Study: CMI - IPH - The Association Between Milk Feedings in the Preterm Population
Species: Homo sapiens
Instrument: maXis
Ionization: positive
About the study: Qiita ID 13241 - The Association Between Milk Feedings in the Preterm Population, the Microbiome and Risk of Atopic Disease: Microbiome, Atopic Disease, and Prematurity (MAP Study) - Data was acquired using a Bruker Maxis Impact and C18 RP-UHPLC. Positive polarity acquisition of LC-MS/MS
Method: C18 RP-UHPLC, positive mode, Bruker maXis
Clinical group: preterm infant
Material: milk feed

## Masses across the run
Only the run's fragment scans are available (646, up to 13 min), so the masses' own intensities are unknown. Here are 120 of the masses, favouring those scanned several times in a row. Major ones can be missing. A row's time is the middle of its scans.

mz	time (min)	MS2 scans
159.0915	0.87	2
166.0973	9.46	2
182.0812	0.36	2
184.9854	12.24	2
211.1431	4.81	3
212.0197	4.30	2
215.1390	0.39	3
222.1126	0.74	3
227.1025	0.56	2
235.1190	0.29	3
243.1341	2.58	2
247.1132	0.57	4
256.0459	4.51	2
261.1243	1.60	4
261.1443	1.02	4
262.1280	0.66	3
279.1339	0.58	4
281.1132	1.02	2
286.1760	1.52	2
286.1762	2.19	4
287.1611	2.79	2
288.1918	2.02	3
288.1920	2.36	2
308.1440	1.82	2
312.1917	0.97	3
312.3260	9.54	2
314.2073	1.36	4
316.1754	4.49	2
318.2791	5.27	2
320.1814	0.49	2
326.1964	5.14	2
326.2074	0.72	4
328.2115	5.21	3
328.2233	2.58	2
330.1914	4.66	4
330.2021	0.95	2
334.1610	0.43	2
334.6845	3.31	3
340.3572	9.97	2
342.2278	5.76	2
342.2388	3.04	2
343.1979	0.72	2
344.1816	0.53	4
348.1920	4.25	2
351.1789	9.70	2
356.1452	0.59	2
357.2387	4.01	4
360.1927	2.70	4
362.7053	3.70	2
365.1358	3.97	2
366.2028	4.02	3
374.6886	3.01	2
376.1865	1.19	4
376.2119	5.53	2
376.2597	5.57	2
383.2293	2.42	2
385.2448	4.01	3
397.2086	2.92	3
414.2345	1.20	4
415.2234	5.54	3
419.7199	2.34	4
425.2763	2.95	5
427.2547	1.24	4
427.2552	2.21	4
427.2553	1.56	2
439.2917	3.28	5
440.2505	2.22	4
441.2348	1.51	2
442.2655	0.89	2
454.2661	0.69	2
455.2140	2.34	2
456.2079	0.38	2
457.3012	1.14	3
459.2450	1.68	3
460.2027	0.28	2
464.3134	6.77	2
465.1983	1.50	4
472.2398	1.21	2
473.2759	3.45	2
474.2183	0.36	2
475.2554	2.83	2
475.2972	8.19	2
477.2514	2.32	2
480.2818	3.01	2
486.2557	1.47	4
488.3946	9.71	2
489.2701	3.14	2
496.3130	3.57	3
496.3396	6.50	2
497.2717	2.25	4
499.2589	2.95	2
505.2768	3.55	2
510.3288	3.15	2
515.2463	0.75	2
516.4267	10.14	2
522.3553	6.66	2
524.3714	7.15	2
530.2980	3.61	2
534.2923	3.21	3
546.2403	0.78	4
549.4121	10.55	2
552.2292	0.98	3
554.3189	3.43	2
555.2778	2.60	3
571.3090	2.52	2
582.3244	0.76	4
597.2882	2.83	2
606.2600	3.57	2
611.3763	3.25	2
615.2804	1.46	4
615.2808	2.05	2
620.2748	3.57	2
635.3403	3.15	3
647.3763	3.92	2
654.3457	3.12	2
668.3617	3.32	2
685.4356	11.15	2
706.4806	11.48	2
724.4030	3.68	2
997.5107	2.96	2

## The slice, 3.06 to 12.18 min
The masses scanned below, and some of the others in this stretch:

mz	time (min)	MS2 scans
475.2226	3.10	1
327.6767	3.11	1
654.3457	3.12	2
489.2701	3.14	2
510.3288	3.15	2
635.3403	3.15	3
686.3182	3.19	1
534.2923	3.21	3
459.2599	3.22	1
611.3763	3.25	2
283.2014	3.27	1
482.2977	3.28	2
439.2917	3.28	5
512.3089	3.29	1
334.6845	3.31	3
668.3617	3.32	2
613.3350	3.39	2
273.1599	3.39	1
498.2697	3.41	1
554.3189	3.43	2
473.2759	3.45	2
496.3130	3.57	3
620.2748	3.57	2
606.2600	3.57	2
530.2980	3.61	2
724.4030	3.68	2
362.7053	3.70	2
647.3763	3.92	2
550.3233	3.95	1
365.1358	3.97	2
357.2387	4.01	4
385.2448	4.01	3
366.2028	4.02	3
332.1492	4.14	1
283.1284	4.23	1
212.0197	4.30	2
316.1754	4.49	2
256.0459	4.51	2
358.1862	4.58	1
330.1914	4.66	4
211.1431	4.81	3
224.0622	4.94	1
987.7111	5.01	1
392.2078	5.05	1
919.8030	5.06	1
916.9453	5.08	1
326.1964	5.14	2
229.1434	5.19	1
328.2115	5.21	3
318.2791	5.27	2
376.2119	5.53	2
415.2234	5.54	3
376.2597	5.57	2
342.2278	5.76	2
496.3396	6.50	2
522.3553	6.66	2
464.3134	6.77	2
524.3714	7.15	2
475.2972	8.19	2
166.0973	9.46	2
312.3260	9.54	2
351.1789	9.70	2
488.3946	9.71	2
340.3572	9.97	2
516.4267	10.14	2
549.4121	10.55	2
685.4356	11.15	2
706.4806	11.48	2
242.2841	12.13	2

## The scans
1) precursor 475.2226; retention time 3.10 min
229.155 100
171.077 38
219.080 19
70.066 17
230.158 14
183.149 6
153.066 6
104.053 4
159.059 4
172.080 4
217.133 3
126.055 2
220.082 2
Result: Composition C20H35N4O7S+; not identified further. Confidence 1.00.
Peak assignments: 229.155 = C11H21N2O3+ | 183.149 = C10H19N2O+ | 171.077 = C7H11N2O3+ | 153.066 = C7H9N2O2+ | 104.053 = C4H10NS+

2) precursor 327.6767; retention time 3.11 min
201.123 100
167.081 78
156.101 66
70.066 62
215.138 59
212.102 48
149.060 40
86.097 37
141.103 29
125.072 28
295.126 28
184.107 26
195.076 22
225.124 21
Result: Low-mass fragments fit 125.072 C6H9N2O+. No confident formula. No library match.

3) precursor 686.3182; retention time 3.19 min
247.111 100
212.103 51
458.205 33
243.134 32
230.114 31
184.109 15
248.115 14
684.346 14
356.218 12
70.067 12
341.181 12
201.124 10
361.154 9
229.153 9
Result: C29H48N7O10S+; most likely C29H47N7O10S as [M+H]+. No structure assigned. Confidence 0.96.
Peak assignments: 356.218 = C17H30N3O5+ | 247.111 = C10H19N2O3S+ | 243.134 = C11H19N2O4+ | 212.103 = C9H14N3O3+ | 201.124 = C9H17N2O3+ | 184.109 = C8H14N3O2+

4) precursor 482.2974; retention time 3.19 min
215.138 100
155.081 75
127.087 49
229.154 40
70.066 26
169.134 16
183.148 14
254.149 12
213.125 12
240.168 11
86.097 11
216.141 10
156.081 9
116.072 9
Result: C23H40N5O6+; most likely C23H39N5O6 as [M+H]+. No structure assigned. This scan alone may not settle the call. Confidence 0.83.
Peak assignments: 254.149 = C12H20N3O3+ | 229.154 = C11H21N2O3+ | 215.138 = C10H19N2O3+ | 169.134 = C9H17N2O+ | 156.081 = C11H10N+ | 155.081 = C7H11N2O2+ | 127.087 = C6H11N2O+ | 116.072 = C5H10NO2+ | 86.097 = C5H12N+

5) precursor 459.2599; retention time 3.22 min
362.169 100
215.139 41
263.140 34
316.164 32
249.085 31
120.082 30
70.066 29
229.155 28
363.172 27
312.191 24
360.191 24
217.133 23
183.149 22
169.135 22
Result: C24H35N4O5+; most likely C24H34N4O5 as [M+H]+. No structure assigned. Confidence 0.77.
Peak assignments: 263.140 = C14H19N2O3+ | 229.155 = C11H21N2O3+ | 215.139 = C10H19N2O3+ | 183.149 = C10H19N2O+ | 169.135 = C9H17N2O+ | 120.082 = C8H10N+ | 70.066 = C4H8N+

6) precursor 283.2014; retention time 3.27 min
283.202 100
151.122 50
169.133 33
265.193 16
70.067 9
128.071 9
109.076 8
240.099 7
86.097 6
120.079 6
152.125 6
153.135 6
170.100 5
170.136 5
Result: Low-mass fragments fit 169.133 C9H17N2O+, 128.071 C6H10NO2+, 109.076 C6H9N2+. No confident formula. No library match.

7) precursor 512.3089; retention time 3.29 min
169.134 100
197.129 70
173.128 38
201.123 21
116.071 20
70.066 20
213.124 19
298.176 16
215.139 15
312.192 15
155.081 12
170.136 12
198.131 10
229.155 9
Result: Tentative composition C24H42N5O7+. The call may need more than this one scan. Confidence 0.65.
Peak assignments: 312.192 = C15H26N3O4+ | 298.176 = C14H24N3O4+ | 229.155 = C11H21N2O3+ | 215.139 = C10H19N2O3+ | 213.124 = C10H17N2O3+ | 201.123 = C9H17N2O3+ | 197.129 = C10H17N2O2+ | 173.128 = C8H17N2O2+ | 169.134 = C9H17N2O+ | 155.081 = C7H11N2O2+ | 116.071 = C5H10NO2+

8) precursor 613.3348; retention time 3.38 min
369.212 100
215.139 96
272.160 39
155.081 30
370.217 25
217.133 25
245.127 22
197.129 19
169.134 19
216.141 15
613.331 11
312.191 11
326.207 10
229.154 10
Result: C31H45N6O7+; most likely C31H44N6O7 as [M+H]+. No structure assigned. Confidence 0.92.
Peak assignments: 613.331 = C31H45N6O7+ (precursor) | 369.212 = C17H29N4O5+ | 326.207 = C16H28N3O4+ | 312.191 = C13H24N6O3+• | 272.160 = C12H22N3O4+ | 245.127 = C12H15N5O+• | 229.154 = C11H21N2O3+ | 217.133 = C13H17N2O+ | 215.139 = C10H19N2O3+ | 197.129 = C10H17N2O2+ | 169.134 = C9H17N2O+ | 155.081 = C7H11N2O2+
Candidates for C31H44N6O7 [M+H]+, with the chance of each: CC(C)C(NC(=O)C1CCCN1C(=O)CNC(=O)C1CCCN1C(=O)C(Cc1ccccc1)NC(=O)C1CCCN1)C(=O)O (in silico), p=22% | none of these, p=78%

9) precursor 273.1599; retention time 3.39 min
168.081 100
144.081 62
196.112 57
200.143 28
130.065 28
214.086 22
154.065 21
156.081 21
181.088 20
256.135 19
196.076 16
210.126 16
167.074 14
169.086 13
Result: C16H21N2O2+; most likely C16H20N2O2 as [M+H]+. No structure assigned. Confidence 0.99.
Peak assignments: 214.086 = C13H12NO2+ loss of C3H9N | 200.143 = C14H18N+ loss of C2H3NO2 | 196.112 = C14H14N+ loss of C2H7NO2 | 196.076 = C13H10NO+ | 168.081 = C12H10N+ | 156.081 = C11H10N+ | 154.065 = C11H8N+ | 144.081 = C10H10N+ | 130.065 = C9H8N+
Candidates for C16H20N2O2 [M+H]+, with the chance of each: CC(C)CC1NC(C(=O)O)Cc2c1[nH]c1ccccc21, p=25% | CCCCC1NC(C(=O)O)Cc2c1[nH]c1ccccc21, p=6% | CC(C)=CCc1[nH]c2ccccc2c1CC(N)C(=O)O, p=4% | none of these, p=65%

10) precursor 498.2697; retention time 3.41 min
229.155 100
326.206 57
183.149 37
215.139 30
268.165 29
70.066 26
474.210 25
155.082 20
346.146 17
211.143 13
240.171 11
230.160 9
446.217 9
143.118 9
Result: Low-mass fragments fit 155.082 C7H11N2O2+, 143.118 C7H15N2O+. No confident formula. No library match.

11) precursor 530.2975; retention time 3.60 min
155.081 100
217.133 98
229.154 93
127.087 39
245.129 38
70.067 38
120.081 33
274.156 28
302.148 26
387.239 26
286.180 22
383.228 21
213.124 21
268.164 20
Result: C27H40N5O6+; most likely C27H39N5O6 as [M+H]+. No structure assigned. Confidence 0.95. Class: Polypeptides.
Peak assignments: 387.239 = C21H31N4O3+ | 383.228 = C18H31N4O5+ | 302.148 = C13H22N2O6+• | 286.180 = C18H24NO2+ | 274.156 = C17H22O3+• | 245.129 = C14H17N2O2+ | 229.154 = C11H21N2O3+ | 217.133 = C13H17N2O+ | 213.124 = C10H17N2O3+ | 155.081 = C7H11N2O2+ | 127.087 = C6H11N2O+ | 120.081 = C8H10N+

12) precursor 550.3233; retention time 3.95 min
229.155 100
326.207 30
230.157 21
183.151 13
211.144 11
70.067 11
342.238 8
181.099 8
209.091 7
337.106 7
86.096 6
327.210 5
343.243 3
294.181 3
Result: C27H44N5O7+; most likely C27H43N5O7 as [M+H]+. No structure assigned. Confidence 0.93.
Peak assignments: 342.238 = C17H32N3O4+ | 326.207 = C16H28N3O4+ | 229.155 = C11H21N2O3+ | 211.144 = C11H19N2O2+ | 86.096 = C5H12N+

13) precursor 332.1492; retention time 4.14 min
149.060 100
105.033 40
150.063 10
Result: [M+NH4]+ of C18H18O5; probably Diethylene glycol dibenzoate, O=C(OCCOCCOC(=O)c1ccccc1)c1ccccc1 or a near isomer. Confidence 0.89. Class: Benzene and substituted derivatives.
Peak assignments: 149.060 = C9H9O2+ | 105.033 = C7H5O+
Candidates for C18H18O5 [M+NH4]+, with the chance of each: Diethylene glycol dibenzoate, O=C(OCCOCCOC(=O)c1ccccc1)c1ccccc1, p=49% | none of these, p=51%

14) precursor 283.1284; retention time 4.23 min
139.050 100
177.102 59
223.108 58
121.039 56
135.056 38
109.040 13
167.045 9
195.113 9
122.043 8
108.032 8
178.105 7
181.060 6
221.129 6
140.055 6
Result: C13H19N2O5+; most likely C13H18N2O5 as [M+H]+. No structure assigned. Confidence 0.97. Class: Carboxylic acids and derivatives.
Peak assignments: 223.108 = C11H15N2O3+ loss of C2H4O2 | 221.129 = C12H17N2O2+ loss of CH2O3 | 195.113 = C10H15N2O2+ loss of C3H4O3 | 181.060 = C8H9N2O3+ | 177.102 = C10H13N2O+ | 167.045 = C7H7N2O3+ | 139.050 = C6H7N2O2+ | 135.056 = C7H7N2O+ | 121.039 = C6H5N2O+ | 109.040 = C5H5N2O+

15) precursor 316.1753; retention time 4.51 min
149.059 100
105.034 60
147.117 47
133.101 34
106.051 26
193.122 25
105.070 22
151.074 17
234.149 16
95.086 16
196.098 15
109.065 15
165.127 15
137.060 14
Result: Composition C15H26NO6+; not identified further. Confidence 0.98.
Peak assignments: 234.149 = C14H20NO2+ | 193.122 = C12H17O2+ | 165.127 = C11H17O+ | 149.059 = C9H9O2+ | 147.117 = C11H15+ | 137.060 = C8H9O2+ | 133.101 = C10H13+ | 109.065 = C7H9O+ | 105.070 = C8H9+ | 105.034 = C7H5O+ | 95.086 = C7H11+

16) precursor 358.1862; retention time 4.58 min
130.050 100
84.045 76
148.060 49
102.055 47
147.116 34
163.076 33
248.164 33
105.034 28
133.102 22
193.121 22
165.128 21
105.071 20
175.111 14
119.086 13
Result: Composition C17H28NO7+; not identified further. Confidence 1.00. Class: Carboxylic acids and derivatives.
Peak assignments: 165.128 = C11H17O+ | 163.076 = C10H11O2+ | 148.060 = C5H10NO4+ | 147.116 = C11H15+ | 133.102 = C10H13+ | 130.050 = C5H8NO3+ | 119.086 = C9H11+ | 105.071 = C8H9+ | 105.034 = C7H5O+ | 102.055 = C4H8NO2+ | 84.045 = C4H6NO+

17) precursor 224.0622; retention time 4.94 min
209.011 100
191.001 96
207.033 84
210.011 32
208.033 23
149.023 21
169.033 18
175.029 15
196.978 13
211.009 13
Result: Reads as metal adduct ion. Confidence 0.54.

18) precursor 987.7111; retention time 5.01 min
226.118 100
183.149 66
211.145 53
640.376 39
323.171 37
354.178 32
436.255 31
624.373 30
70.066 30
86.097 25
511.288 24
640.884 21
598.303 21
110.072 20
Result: Low-mass fragments fit 110.072 C5H8N3+. Often a marker: 110.072 (histidine immonium); isomers are possible. No confident formula. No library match.

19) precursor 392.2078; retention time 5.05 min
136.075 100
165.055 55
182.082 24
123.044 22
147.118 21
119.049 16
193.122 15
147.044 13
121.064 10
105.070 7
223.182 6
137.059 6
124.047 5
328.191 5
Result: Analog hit: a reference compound | CCCCCCCCCC(=O)N=C(Cc1ccc(O)cc1)C(=O)O | [M+H]+ | delta +58.0055 | +C2H2O2. Likely C21H29NO6, observed as [M+H]+. The scaffold is a hypothesis.
Peak assignments: 193.122 = C12H17O2+ | 182.082 = C9H12NO3+ | 165.055 = C9H9O3+ | 147.044 = C9H7O2+ | 137.059 = C8H9O2+ | 136.075 = C8H10NO+ | 123.044 = C7H7O2+ | 119.049 = C8H7O+

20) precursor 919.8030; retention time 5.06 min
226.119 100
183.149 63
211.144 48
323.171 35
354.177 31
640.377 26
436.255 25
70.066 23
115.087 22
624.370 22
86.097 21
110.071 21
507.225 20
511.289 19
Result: Low-mass fragments fit 115.087 C5H11N2O+, 110.071 C5H8N3+. Often a marker: 110.071 (histidine immonium); isomers are possible. No confident formula. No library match.

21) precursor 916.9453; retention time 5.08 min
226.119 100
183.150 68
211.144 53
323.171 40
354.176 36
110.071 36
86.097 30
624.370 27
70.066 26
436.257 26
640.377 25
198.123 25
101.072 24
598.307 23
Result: Low-mass fragments fit 110.071 C5H8N3+, 86.097 C5H12N+. Often a marker: 110.071 (histidine immonium), 86.097 (leucine or isoleucine immonium); isomers are possible. No confident formula. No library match.

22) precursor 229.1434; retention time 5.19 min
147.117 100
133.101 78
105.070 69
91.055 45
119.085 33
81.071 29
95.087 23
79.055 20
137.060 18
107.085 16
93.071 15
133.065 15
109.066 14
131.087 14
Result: C12H21O4+; most likely C12H20O4 as [M+H]+. No structure assigned. Confidence 0.90.
Peak assignments: 147.117 = C11H15+ | 133.101 = C10H13+ | 133.065 = C9H9O+ | 119.085 = C9H11+ | 109.066 = C7H9O+ | 107.085 = C8H11+ | 105.070 = C8H9+ | 93.071 = C7H9+ | 91.055 = C7H7+ | 79.055 = C6H7+

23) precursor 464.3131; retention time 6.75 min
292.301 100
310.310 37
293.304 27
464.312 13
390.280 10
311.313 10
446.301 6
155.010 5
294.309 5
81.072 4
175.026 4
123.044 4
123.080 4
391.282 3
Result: C23H47NO6P+; most likely C23H46NO6P as [M+H]+. No structure assigned. Confidence 0.92. Class: Glycerophospholipids. This scan alone may not settle the call.
Peak assignments: 464.312 = C23H47NO6P+ (precursor) | 310.310 = C20H40NO+ | 292.301 = C20H38N+ | 155.010 = C3H8O5P+
Candidates for C23H46NO6P [M+H]+, with the chance of each: CCCCCC=CCC=CCCCCCCCCNCCOP(=O)(O)OCC(O)CO (in silico), p=12% | none of these, p=88%

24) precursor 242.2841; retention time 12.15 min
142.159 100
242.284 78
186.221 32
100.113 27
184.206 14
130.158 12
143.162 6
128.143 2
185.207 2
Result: [M]+ of C16H36N: Tetrabutylammonium, CCCC[N+](CCCC)(CCCC)CCCC. Confidence 0.97. Class: Organonitrogen compounds.
Peak assignments: 242.284 = C16H36N+ (precursor) | 184.206 = C12H26N+ loss of C4H10 | 142.159 = C9H20N+ | 130.158 = C8H20N+ | 100.113 = C6H14N+
Candidates for C16H36N [M]+, with the chance of each: Tetrabutylammonium, CCCC[N+](CCCC)(CCCC)CCCC, p=97% | none of these, p=3%

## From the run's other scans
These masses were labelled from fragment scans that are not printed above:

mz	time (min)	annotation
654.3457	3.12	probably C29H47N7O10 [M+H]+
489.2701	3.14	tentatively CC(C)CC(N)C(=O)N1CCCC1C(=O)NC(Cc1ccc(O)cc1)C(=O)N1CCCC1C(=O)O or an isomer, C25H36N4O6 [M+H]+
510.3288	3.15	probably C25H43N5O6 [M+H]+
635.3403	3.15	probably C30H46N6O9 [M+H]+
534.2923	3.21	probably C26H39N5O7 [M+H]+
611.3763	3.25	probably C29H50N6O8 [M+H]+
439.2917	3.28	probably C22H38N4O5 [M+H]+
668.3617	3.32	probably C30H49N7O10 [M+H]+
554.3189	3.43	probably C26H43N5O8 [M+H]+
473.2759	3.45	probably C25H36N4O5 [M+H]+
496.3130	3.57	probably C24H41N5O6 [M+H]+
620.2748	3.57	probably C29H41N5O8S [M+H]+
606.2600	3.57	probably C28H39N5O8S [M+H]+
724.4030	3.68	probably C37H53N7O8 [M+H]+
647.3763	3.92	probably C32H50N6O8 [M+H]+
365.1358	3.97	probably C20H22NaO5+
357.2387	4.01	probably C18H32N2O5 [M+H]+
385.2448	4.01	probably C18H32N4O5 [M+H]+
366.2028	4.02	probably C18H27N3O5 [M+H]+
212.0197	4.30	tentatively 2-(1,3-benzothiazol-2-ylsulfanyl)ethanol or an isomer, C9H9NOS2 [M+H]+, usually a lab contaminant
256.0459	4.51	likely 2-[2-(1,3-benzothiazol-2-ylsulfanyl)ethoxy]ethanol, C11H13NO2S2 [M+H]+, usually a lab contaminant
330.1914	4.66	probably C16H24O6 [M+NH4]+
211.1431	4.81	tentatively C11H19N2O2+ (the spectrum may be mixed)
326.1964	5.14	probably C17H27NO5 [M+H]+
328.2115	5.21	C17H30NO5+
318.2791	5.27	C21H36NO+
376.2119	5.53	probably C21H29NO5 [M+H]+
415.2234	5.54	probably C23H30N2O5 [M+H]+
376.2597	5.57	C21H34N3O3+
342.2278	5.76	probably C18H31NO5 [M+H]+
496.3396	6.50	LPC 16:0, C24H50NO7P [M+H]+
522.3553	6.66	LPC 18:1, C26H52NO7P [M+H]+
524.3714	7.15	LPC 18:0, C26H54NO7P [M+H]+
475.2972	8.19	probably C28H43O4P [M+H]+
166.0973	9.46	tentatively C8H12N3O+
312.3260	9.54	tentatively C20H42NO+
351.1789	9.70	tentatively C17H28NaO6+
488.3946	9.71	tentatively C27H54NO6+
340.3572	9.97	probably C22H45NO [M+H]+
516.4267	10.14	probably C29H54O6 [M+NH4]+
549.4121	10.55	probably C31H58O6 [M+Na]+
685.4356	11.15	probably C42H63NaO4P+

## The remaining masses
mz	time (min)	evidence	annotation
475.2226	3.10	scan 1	C20H35N4O7S+
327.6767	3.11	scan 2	unassigned
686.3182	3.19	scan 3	probably C29H47N7O10S [M+H]+
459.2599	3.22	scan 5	probably C24H34N4O5 [M+H]+
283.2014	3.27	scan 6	unassigned
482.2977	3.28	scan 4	probably C23H39N5O6 [M+H]+
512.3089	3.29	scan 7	tentatively C24H42N5O7+
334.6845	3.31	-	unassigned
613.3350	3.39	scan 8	probably C31H44N6O7 [M+H]+
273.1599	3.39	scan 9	probably C16H20N2O2 [M+H]+
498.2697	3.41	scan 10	unassigned
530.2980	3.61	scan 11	probably C27H39N5O6 [M+H]+
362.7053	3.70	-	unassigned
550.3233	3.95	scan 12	probably C27H43N5O7 [M+H]+
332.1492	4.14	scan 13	likely Diethylene glycol dibenzoate or an isomer, C18H18O5 [M+NH4]+, usually a lab contaminant
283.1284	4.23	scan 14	probably C13H18N2O5 [M+H]+
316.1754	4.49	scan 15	C15H26NO6+
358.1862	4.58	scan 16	C17H28NO7+
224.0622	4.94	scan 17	probably a metal adduct ion
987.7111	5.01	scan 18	unassigned
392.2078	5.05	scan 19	probably C21H29NO6 [M+H]+
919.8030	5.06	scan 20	unassigned
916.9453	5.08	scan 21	unassigned
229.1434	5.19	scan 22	probably C12H20O4 [M+H]+
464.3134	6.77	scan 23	probably C23H46NO6P [M+H]+
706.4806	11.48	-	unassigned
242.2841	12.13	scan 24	Tetrabutylammonium, C16H36N [M]+, usually a lab contaminant